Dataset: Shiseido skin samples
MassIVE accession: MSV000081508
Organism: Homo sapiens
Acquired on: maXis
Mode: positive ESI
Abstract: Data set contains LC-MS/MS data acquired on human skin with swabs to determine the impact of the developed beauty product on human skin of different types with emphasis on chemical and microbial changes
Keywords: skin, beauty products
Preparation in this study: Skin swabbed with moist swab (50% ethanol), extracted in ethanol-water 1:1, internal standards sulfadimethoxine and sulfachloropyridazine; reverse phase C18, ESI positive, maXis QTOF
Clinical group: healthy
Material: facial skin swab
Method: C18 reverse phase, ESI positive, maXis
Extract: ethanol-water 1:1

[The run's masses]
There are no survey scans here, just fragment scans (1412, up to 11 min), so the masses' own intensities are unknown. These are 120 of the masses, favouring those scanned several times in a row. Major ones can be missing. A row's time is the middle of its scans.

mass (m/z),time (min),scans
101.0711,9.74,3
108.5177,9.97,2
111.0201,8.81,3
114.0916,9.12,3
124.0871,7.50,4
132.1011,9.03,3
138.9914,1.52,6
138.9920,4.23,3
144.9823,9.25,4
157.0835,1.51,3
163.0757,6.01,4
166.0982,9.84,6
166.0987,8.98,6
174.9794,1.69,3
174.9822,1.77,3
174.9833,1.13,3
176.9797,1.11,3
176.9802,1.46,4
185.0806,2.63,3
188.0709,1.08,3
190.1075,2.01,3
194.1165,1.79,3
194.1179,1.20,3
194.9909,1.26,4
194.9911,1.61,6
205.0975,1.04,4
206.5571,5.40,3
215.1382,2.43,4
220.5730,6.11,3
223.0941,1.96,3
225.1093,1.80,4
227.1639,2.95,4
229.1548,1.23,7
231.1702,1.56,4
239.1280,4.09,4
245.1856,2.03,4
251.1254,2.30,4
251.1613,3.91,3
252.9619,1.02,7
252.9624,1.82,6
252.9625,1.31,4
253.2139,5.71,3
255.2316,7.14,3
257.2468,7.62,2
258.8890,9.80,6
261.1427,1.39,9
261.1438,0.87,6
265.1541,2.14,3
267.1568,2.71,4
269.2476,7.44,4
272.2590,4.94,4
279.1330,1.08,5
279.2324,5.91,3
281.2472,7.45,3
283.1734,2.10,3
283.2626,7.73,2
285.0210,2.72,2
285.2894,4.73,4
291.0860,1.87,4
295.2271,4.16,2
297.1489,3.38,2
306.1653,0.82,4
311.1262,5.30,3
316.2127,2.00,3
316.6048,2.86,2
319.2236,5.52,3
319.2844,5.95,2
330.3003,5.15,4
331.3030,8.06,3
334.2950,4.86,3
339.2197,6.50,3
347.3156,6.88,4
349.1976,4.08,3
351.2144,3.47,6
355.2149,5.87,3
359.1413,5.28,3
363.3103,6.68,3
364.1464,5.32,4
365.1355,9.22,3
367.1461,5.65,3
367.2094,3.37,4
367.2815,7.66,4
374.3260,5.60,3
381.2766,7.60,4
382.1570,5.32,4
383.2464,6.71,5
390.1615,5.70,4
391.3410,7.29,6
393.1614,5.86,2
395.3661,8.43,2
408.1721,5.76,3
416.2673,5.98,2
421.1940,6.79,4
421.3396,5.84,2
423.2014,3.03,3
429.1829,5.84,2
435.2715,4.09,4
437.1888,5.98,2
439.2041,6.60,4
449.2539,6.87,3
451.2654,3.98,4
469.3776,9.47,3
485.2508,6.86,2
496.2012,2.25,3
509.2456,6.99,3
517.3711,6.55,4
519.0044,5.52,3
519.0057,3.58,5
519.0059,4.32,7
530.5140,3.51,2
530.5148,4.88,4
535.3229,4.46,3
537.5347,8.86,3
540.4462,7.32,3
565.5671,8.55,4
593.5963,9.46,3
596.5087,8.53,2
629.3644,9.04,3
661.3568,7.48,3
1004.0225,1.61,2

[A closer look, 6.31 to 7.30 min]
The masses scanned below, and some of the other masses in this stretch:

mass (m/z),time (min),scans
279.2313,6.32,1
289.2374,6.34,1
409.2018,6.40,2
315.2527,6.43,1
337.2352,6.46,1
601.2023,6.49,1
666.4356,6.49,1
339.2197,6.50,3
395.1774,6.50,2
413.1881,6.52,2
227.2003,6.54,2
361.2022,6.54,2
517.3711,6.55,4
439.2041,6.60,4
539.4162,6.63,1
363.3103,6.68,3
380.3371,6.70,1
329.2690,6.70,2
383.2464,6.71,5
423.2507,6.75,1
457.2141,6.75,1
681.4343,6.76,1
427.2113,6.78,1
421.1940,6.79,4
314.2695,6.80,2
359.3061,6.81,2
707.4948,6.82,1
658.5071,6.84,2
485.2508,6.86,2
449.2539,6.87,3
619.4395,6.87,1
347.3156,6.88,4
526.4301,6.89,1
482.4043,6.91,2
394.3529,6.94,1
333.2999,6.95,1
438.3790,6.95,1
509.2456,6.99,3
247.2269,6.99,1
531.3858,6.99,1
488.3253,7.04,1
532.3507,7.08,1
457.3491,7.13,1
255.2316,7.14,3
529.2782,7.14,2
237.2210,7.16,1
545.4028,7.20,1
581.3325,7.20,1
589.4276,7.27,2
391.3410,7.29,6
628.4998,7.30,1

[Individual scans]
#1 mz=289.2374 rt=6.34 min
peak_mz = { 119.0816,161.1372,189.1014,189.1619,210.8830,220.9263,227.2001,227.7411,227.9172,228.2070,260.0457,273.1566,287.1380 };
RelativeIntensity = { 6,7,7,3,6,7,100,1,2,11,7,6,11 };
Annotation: Best ion formula, uncertain: C16H33O4+.
Peaks:
  227.2001: C14H27O2+ (C2H6O2 lost)
Possible structures for C16H32O4 [M+H]+ (probability):
  Diethylene glycol monolaurate, CCCCCCCCCCCC(=O)OCCOCCO (0.36)
  something else (0.64)

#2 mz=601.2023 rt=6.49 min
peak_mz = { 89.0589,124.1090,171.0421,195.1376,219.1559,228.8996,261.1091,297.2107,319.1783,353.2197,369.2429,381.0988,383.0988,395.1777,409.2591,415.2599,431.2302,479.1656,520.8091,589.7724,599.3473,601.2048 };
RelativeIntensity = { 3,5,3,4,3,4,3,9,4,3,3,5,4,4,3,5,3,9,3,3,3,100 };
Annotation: Low-mass fragments fit 89.0589 C4H9O2+. Often a marker: 89.0589 (polyethylene glycol unit); isomers are possible.

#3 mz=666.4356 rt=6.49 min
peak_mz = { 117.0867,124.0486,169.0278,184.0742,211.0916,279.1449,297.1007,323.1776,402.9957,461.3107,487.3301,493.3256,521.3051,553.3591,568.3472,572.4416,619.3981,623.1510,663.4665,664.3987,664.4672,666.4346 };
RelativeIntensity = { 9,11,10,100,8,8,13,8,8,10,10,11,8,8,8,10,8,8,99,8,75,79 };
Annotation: Composition C33H65NO10P+; not identified further. A better scan would help confirm this.

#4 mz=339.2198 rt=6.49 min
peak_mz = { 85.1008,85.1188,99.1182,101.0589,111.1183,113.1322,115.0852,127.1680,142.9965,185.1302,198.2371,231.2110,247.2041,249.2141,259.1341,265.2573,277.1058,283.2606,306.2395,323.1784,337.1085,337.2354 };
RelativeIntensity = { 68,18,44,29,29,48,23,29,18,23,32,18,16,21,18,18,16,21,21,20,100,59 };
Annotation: Low-mass fragments fit 115.0852 C5H11N2O+, 113.1322 C8H17+, 111.1183 C8H15+, 99.1182 C7H15+, 85.1008 C6H13+.

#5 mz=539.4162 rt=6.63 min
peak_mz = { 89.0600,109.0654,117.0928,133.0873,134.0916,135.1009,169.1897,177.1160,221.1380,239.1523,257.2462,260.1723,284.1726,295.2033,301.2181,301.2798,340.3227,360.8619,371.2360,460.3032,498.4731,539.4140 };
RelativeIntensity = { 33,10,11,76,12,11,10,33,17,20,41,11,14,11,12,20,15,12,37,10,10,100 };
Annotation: Best ion formula, uncertain: C28H59O9+. A better scan would help confirm this.

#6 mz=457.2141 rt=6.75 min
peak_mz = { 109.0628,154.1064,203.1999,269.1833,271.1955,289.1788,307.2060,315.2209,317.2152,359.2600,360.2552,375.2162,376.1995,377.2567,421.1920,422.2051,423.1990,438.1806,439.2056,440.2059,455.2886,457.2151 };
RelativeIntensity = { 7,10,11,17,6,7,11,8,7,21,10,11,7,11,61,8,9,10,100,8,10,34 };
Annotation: Ranked ion formulas (unconfirmed): C23H34N2NaO4S+ 0.09. Losses from the precursor: H2O to 439.2056, 2 H2O to 421.1920, SO3 to 377.2567.

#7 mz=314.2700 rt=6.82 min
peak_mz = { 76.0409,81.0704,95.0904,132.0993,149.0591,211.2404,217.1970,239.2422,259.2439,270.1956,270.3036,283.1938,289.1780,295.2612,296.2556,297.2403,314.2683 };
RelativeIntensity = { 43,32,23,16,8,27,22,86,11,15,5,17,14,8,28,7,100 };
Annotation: Composition C18H36NO3+; not identified further.

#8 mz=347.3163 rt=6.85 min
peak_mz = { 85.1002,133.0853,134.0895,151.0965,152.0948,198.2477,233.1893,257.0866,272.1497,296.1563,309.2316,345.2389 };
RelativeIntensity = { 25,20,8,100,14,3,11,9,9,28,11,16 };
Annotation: Ion C20H43O4+, likely [M+H]+ of C20H42O4; structure open.
Peaks:
  151.0965: C6H15O4+
  85.1002: C6H13+
Possible structures for C20H42O4 [M+H]+ (probability):
  2-[2-(2-tetradecoxyethoxy)ethoxy]ethanol, CCCCCCCCCCCCCCOCCOCCOCCO (0.46)
  something else (0.54)

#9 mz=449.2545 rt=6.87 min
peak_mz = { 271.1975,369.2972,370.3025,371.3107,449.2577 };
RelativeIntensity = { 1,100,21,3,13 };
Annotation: Likely 2-[2-(2-tetradecoxyethoxy)ethoxy]ethyl hydrogen sulfate, CCCCCCCCCCCCCCOCCOCCOCCOS(=O)(=O)O or a close isomer (C20H42O7S, [M+Na]+). Class: Organic sulfuric acids and derivatives.
Peaks:
  449.2577: C20H42NaO7S+ (precursor)
  369.2972: C20H42NaO4+ (SO3 lost)

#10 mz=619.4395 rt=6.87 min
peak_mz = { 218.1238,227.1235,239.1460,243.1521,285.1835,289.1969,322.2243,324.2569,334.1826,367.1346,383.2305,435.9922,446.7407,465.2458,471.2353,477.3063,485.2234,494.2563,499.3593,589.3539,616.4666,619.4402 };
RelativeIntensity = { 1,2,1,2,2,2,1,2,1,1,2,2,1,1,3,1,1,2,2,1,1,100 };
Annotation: Best ion formula, uncertain: C31H64NaO10+. Another ion of the same compound would help confirm this.

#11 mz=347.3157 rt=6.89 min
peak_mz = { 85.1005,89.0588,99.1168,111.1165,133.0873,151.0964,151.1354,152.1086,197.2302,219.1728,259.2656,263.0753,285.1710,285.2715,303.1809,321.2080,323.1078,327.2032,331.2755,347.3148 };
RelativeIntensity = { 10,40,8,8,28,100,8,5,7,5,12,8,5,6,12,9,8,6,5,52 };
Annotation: [M+H]+ of C20H42O4; a weak lead is 2-[2-(2-tetradecoxyethoxy)ethoxy]ethanol, CCCCCCCCCCCCCCOCCOCCOCCO or something close to it. Class: Organooxygen compounds.
Peaks:
  347.3148: C20H43O4+ (precursor)
  259.2656: C16H35O2+ (C4H8O2 lost)
  151.0964: C6H15O4+
  111.1165: C8H15+
  99.1168: C7H15+
  85.1005: C6H13+

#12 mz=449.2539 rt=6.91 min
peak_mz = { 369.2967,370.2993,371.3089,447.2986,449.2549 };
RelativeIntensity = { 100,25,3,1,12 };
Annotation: Likely 2-[2-(2-tetradecoxyethoxy)ethoxy]ethyl hydrogen sulfate, CCCCCCCCCCCCCCOCCOCCOCCOS(=O)(=O)O or a close isomer (C20H42O7S, [M+Na]+). Class: Organic sulfuric acids and derivatives.
Peaks:
  449.2549: C20H42NaO7S+ (precursor)
  369.2967: C20H42NaO4+ (SO3 lost)

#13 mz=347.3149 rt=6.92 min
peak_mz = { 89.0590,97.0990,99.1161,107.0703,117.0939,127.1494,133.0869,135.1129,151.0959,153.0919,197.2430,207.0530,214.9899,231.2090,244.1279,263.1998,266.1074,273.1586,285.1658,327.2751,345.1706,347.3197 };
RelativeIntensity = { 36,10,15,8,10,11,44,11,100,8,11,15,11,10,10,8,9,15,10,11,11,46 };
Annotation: Ion C20H43O4+, likely [M+H]+ of C20H42O4; structure open.
Peaks:
  347.3197: C20H43O4+ (precursor)
  231.2090: C17H27+
  151.0959: C6H15O4+
  127.1494: C9H19+
  107.0703: C4H11O3+
  99.1161: C7H15+
Possible structures for C20H42O4 [M+H]+ (probability):
  2-[2-(2-tetradecoxyethoxy)ethoxy]ethanol, CCCCCCCCCCCCCCOCCOCCOCCO (0.44)
  2-[2-(2-tetradecan-7-yloxyethoxy)ethoxy]ethanol, CCCCCCCC(CCCCCC)OCCOCCOCCO (0.04)
  2-[2-(2-tetradecan-5-yloxyethoxy)ethoxy]ethanol, CCCCCCCCCC(CCCC)OCCOCCOCCO (0.04)
  1-[2-[2-(2-hexoxyethoxy)ethoxy]ethoxy]octane, CCCCCCCCOCCOCCOCCOCCCCCC (0.03)
  something else (0.45)

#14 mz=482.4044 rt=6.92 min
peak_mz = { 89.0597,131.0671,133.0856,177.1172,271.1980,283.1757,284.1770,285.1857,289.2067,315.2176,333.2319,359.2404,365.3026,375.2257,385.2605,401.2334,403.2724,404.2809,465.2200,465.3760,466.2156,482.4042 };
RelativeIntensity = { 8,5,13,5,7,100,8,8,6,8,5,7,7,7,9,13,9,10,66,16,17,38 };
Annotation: Ion C25H56NO7+, likely [M+NH4]+ of C25H52O7; structure open. Class: Organooxygen compounds. A better scan would help confirm this.
Peaks:
  482.4042: C25H56NO7+ (precursor)
  465.3760: C25H53O7+ (NH3 lost)
  365.3026: C23H41O3+
  283.1757: C12H27O7+
Possible structures for C25H52O7 [M+NH4]+ (probability):
  CCCCCCCCCCCCCOCCOCCOCCOCCOCCOCCO (0.18)
  CCCCCCCCCCCC(C)OCCOCCOCCOCCOCCOCCO (in silico) (0.08)
  something else (0.74)

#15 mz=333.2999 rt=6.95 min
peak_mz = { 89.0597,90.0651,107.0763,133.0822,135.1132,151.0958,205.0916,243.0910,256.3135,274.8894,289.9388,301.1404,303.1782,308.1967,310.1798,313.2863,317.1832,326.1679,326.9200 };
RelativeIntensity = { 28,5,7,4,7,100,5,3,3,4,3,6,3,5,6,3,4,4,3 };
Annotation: [M+H]+ of C19H40O4; a weak lead is 2-[2-(2-tridecoxyethoxy)ethoxy]ethanol, CCCCCCCCCCCCCOCCOCCOCCO or something close to it. A better scan would help confirm this.
Peaks:
  151.0958: C6H15O4+

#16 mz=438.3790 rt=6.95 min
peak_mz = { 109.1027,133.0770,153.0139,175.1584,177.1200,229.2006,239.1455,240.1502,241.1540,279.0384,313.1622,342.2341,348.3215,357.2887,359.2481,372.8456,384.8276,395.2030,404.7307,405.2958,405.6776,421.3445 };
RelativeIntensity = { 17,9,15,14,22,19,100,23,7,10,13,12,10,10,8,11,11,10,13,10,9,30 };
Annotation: Composition C23H52NO6+; not identified further. A better scan would help confirm this. Much of the strong signal is not assigned to this ion.

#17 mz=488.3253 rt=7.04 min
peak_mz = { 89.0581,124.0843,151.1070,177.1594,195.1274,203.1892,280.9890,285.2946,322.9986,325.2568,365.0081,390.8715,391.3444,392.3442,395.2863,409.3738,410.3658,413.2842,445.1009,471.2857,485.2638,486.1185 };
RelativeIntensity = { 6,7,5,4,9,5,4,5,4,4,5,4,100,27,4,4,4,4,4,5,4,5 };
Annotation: [M+NH4]+ of C22H46O8S; a weak lead is CCCCCCCCCCCCCCOCCOCCOCCOCCOS(=O)(=O)O or something close to it. Class: Organic sulfuric acids and derivatives. A better scan would help confirm this.
Peaks:
  395.2863: C20H43O5S+ (C2H7NO3 lost)
  391.3444: C22H47O5+ (H3NO3S lost)
  325.2568: C20H37OS+
  89.0581: C4H9O2+

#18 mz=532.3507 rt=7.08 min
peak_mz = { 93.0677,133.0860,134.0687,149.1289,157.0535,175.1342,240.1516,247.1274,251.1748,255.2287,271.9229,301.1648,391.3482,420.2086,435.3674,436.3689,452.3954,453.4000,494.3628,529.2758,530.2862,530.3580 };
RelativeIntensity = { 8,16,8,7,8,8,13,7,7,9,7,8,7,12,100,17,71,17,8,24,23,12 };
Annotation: Best ion formula, uncertain: C24H54NO9S+. Another ion of the same compound would help confirm this.

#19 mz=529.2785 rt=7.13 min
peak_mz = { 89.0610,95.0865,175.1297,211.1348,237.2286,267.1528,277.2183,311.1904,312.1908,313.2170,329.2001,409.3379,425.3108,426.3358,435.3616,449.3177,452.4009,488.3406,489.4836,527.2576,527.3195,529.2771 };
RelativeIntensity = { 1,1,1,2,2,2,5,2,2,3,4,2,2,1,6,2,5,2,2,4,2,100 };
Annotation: Low-mass fragments fit 95.0865 C7H11+, 89.0610 C4H9O2+. Often a marker: 89.0610 (polyethylene glycol unit); isomers are possible.

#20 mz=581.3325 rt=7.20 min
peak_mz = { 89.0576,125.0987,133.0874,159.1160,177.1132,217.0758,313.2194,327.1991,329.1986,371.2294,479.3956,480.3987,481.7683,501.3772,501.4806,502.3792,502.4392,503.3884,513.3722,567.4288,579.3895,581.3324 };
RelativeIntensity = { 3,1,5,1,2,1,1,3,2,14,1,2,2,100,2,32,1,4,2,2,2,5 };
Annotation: [M+Na]+ of C26H54O10S; a weak lead is CCCCCCCCCCCCCCOCCOCCOCCOCCOCCOCCOS(=O)(=O)O or something close to it. Class: Organic sulfuric acids and derivatives.
Peaks:
  581.3324: C26H54NaO10S+ (precursor)
  501.3772: C26H54NaO7+ (SO3 lost)
  371.2294: C16H35O9+
  133.0874: C6H13O3+

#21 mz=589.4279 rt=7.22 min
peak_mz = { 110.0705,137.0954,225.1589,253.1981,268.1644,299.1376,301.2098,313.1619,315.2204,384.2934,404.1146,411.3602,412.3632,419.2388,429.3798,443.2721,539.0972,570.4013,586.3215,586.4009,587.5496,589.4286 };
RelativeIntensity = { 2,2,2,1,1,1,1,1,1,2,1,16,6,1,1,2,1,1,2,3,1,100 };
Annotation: [M+Na]+ of C30H62O9; a weak lead is CCCCCCCCCCCCCCOCCOCCOCCOCCOCCOCCOCCOCCO or something close to it. Another ion of the same compound would help confirm this.
Peaks:
  589.4286: C30H62NaO9+ (precursor)
  315.2204: C17H31O5+
  253.1981: C19H25+

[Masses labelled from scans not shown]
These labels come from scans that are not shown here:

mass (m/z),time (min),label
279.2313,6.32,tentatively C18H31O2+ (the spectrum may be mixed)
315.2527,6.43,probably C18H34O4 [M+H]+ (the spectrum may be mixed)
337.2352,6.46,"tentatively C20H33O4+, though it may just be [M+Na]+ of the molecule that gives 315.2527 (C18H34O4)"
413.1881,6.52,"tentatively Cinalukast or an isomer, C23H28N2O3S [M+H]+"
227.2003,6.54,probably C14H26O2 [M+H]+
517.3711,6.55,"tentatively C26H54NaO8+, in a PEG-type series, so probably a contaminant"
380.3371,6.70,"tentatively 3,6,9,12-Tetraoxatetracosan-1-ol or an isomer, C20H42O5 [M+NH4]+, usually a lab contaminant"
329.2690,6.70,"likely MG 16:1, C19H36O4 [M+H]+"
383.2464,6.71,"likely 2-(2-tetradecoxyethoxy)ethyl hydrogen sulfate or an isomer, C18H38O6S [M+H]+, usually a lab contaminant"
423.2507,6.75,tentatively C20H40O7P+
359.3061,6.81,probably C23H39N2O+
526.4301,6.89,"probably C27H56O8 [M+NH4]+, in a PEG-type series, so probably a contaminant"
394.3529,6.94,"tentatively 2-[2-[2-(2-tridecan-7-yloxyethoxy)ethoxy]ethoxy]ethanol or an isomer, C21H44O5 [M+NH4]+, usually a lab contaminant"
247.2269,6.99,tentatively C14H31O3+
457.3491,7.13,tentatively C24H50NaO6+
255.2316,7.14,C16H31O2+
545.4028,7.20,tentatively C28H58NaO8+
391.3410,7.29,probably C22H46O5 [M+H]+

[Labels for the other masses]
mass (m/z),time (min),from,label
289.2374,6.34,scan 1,tentatively C16H33O4+
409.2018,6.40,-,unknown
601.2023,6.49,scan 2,unknown
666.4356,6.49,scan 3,probably C33H65NO10P+
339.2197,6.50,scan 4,unknown
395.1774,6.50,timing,probably [M+H-H2O]+ of the molecule that gives 413.1881 (tentatively Cinalukast or an isomer)
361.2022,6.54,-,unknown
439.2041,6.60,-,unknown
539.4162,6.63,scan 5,tentatively C28H59O9+
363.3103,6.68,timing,"probably [M+H]+ of the molecule that gives 380.3371 (tentatively 3,6,9,12-Tetraoxatetracosan-1-ol or an isomer), usually a lab contaminant"
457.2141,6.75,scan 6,unknown
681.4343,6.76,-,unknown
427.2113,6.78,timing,"probably [M+2Na-H]+ of the molecule that gives 383.2464 (C18H38O6S), usually a lab contaminant"
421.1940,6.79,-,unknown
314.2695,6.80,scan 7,probably C18H36NO3+
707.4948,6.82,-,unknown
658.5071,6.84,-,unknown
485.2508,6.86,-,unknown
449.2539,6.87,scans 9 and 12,"likely 2-[2-(2-tetradecoxyethoxy)ethoxy]ethyl hydrogen sulfate or an isomer, C20H42O7S [M+Na]+, usually a lab contaminant"
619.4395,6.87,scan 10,"tentatively C31H64NaO10+, in a PEG-type series, so probably a contaminant"
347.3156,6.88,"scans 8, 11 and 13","tentatively 2-[2-(2-tetradecoxyethoxy)ethoxy]ethanol or an isomer, C20H42O4 [M+H]+, usually a lab contaminant"
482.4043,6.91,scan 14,"probably C25H52O7 [M+NH4]+, in a PEG-type series, so probably a contaminant"
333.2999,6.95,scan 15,"tentatively 2-[2-(2-tridecoxyethoxy)ethoxy]ethanol or an isomer, C19H40O4 [M+H]+, usually a lab contaminant"
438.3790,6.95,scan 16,"probably C23H52NO6+ (the spectrum may be mixed), in a PEG-type series, so probably a contaminant"
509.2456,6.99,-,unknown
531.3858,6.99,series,"probably a PEG-type polymer or detergent, one of a series with steps of C2H4O"
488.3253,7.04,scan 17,"tentatively CCCCCCCCCCCCCCOCCOCCOCCOCCOS(=O)(=O)O or an isomer, C22H46O8S [M+NH4]+, usually a lab contaminant"
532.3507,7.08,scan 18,tentatively C24H54NO9S+
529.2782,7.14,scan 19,unknown
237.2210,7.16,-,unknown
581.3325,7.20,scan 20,"tentatively CCCCCCCCCCCCCCOCCOCCOCCOCCOCCOCCOS(=O)(=O)O or an isomer, C26H54O10S [M+Na]+, usually a lab contaminant"
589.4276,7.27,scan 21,"tentatively CCCCCCCCCCCCCCOCCOCCOCCOCCOCCOCCOCCOCCO or an isomer, C30H62O9 [M+Na]+, usually a lab contaminant"
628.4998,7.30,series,"probably a PEG-type polymer or detergent, one of a series with steps of C2H4O"

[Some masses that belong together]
- At 6.52 min, 2 masses probably come from one molecule, tentatively Cinalukast or an isomer (C23H28N2O3S): 413.1881 [M+H]+ and 395.1774 [M+H-H2O]+.
- At 6.70 min, 2 masses probably come from one molecule, tentatively 3,6,9,12-Tetraoxatetracosan-1-ol or an isomer (C20H42O5), usually a lab contaminant: 380.3371 [M+NH4]+ and 363.3103 [M+H]+.
- At 6.71 min, 2 masses probably come from one molecule, likely 2-(2-tetradecoxyethoxy)ethyl hydrogen sulfate or an isomer (C18H38O6S), usually a lab contaminant: 383.2464 [M+H]+ and 427.2113 [M+2Na-H]+.